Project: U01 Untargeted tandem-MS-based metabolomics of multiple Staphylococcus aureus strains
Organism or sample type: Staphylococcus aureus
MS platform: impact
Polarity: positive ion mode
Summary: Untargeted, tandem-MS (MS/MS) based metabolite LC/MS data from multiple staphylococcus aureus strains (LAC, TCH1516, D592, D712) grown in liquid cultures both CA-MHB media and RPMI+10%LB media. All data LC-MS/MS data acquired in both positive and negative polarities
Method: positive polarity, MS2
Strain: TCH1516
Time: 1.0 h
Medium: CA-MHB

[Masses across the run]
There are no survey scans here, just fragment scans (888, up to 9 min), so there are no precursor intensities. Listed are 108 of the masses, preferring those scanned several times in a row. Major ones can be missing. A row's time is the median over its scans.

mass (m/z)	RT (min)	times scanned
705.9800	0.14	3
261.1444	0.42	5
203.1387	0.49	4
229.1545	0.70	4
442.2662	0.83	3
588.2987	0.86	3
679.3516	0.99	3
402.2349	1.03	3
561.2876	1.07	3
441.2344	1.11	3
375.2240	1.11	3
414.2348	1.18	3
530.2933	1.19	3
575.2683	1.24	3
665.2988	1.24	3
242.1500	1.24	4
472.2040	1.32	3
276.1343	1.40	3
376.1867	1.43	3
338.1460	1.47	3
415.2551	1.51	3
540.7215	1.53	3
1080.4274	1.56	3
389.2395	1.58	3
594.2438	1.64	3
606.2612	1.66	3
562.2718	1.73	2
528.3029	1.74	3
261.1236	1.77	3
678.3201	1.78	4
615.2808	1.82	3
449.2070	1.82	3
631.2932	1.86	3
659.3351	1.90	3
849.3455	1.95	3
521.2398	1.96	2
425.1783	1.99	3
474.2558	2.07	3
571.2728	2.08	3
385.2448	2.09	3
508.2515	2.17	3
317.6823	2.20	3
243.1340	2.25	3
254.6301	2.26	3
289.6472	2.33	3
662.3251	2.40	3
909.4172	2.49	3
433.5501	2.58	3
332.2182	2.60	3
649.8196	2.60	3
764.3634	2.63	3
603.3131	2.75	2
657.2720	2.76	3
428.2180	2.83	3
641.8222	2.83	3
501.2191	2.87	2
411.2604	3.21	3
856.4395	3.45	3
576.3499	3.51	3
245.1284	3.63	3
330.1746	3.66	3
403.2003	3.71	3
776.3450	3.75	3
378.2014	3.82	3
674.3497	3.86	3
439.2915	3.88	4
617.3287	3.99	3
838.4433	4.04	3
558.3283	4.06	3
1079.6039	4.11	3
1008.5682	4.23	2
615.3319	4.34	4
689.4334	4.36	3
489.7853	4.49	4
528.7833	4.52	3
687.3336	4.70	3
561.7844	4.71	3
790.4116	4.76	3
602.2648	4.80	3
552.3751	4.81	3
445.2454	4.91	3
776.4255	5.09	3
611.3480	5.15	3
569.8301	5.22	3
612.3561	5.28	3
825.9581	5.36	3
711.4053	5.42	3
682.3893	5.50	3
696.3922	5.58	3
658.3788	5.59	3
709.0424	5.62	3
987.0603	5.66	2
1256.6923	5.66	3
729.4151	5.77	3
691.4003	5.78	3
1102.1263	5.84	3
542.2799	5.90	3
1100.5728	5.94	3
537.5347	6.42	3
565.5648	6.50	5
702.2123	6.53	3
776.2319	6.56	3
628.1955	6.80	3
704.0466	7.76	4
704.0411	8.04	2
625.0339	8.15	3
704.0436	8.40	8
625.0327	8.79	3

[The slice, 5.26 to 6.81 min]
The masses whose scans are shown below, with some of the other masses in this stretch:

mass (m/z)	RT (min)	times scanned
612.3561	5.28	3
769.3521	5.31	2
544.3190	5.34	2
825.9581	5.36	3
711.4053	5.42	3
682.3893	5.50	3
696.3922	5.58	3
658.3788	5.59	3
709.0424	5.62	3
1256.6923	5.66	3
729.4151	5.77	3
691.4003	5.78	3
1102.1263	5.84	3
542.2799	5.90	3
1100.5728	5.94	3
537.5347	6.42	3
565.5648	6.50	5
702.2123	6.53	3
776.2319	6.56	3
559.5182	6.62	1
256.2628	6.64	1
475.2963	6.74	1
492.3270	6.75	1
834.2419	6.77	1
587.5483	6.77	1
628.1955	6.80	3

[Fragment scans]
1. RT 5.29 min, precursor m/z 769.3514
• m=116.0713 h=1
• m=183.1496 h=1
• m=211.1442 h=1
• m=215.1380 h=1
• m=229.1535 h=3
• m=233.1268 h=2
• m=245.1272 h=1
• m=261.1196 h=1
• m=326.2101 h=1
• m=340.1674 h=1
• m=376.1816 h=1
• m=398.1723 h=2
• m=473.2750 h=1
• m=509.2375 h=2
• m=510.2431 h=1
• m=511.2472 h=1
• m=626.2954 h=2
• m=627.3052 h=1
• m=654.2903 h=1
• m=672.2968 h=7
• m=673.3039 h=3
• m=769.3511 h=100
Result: Likely formula C39H50N6O9 ([M+Na]+, ion C39H50N6NaO9+). Another ion of the same compound would help confirm this. Confidence 0.86.

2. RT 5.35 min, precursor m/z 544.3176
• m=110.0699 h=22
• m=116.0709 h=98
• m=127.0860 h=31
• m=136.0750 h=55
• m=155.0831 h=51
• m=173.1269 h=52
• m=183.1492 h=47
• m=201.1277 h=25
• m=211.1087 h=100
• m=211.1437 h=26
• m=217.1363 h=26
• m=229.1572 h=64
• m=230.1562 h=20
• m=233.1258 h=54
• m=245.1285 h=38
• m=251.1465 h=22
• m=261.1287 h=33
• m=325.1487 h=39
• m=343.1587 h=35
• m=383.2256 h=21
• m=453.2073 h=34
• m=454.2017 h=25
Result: Fragments with one fitting formula: 116.0709 C5H10NO2+.

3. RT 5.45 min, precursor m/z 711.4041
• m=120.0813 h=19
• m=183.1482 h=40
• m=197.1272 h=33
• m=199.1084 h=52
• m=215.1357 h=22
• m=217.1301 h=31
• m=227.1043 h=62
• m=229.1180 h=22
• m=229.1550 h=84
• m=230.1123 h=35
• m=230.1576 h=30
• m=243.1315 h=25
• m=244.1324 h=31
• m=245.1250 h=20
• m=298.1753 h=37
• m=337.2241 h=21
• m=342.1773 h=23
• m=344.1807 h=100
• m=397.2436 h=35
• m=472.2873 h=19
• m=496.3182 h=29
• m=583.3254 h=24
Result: Fragments with one fitting formula: 120.0813 C8H10N+. Possible markers: 120.0813 (phenylalanine immonium).

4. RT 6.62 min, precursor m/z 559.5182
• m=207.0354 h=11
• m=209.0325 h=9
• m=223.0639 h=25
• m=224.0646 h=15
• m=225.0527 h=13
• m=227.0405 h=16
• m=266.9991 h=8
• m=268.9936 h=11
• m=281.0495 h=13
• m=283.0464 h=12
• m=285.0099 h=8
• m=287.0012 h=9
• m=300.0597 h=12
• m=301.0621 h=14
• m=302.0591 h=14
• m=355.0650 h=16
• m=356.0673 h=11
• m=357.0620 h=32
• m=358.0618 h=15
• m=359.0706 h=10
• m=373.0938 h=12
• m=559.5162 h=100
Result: Ion formula C34H68N2NaO2+; adduct and structure open. Another ion of the same compound would help confirm this.

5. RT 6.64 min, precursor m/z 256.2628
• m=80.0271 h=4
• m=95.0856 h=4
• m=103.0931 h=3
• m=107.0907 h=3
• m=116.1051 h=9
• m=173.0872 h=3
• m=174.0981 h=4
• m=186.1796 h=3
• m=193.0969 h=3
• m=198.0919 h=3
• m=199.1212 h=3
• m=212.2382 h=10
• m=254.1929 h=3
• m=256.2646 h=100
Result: Assigned product ions: 212.2382 C14H30N+, 95.0856 C7H11+. Likely formula C16H33NO ([M+H]+, ion C16H34NO+).

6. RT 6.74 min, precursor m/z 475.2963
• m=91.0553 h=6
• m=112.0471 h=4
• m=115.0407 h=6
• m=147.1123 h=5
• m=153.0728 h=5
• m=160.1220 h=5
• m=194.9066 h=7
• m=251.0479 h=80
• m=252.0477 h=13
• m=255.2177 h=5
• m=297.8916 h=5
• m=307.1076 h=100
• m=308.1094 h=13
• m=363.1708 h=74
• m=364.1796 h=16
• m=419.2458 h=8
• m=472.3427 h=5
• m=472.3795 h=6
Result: Assigned ions: 363.1708 C20H28O4P+, 307.1076 C16H20O4P+, 91.0553 C7H7+. Likely formula C28H43O4P ([M+H]+, ion C28H44O4P+). Confidence 0.88. Likely class: Organic phosphoric acids and derivatives.

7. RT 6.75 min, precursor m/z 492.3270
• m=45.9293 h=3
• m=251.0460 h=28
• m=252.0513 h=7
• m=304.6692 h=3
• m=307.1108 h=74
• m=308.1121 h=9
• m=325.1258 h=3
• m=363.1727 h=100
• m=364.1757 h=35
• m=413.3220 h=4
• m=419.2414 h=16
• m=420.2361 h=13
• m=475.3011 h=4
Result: Fragment formulas: 363.1727 C20H28O4P+, 307.1108 C16H20O4P+, 251.0460 C12H12O4P+. [M+NH4]+ of C28H43O4P; best candidate, uncertain: bis(2,4-ditert-butylphenyl) hydrogen phosphate, CC(C)(C)c1ccc(OP(=O)(O)Oc2ccc(C(C)(C)C)cc2C(C)(C)C)c(C(C)(C)C)c1. Confidence 0.63. Likely class: Organic phosphoric acids and derivatives.
Chance of each structure for C28H43O4P [M+NH4]+: bis(2,4-ditert-butylphenyl) hydrogen phosphate, CC(C)(C)c1ccc(OP(=O)(O)Oc2ccc(C(C)(C)C)cc2C(C)(C)C)c(C(C)(C)C)c1: 0.63; bis(2,6-ditert-butylphenyl) hydrogen phosphate, CC(C)(C)c1cccc(C(C)(C)C)c1OP(=O)(O)Oc1c(C(C)(C)C)cccc1C(C)(C)C: 0.04; bis(3,5-ditert-butylphenyl) hydrogen phosphate, CC(C)(C)c1cc(OP(=O)(O)Oc2cc(C(C)(C)C)cc(C(C)(C)C)c2)cc(C(C)(C)C)c1: 0.03; none of these: 0.30

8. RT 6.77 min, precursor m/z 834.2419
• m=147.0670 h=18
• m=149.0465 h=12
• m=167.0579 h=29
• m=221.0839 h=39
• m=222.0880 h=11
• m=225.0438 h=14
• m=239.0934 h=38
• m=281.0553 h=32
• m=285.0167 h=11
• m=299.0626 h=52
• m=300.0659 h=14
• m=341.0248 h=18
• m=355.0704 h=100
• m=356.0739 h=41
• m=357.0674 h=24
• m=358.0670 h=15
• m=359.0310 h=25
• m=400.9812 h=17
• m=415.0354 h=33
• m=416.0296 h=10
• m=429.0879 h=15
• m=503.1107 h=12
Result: Reads as siloxane background ion. Confidence 0.95.

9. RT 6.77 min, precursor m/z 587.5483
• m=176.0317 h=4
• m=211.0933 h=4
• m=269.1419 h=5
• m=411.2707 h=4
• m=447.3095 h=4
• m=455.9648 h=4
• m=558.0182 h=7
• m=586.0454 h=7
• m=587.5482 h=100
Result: Ion formula C36H72N2NaO2+; adduct and structure open. Another ion of the same compound would help confirm this.

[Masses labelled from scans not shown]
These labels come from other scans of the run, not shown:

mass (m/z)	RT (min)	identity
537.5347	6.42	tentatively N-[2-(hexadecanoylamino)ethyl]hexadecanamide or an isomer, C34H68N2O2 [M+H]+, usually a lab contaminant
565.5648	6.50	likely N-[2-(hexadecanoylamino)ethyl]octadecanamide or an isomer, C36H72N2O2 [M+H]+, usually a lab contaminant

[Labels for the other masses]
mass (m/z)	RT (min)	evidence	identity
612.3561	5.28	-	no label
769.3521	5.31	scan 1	probably C39H50N6O9 [M+Na]+
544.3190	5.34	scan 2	no label
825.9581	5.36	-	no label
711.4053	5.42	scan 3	no label
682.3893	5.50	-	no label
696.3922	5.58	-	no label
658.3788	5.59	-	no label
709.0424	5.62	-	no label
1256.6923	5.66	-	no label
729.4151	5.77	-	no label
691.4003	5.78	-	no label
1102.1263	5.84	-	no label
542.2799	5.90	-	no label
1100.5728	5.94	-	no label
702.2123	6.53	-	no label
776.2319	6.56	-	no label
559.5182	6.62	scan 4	probably C34H68N2NaO2+
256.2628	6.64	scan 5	probably C16H33NO [M+H]+
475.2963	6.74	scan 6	probably C28H43O4P [M+H]+
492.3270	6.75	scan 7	tentatively bis(2,4-ditert-butylphenyl) hydrogen phosphate, C28H43O4P [M+NH4]+, usually a lab contaminant
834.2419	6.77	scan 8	probably a siloxane background ion
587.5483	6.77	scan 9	probably C36H72N2NaO2+
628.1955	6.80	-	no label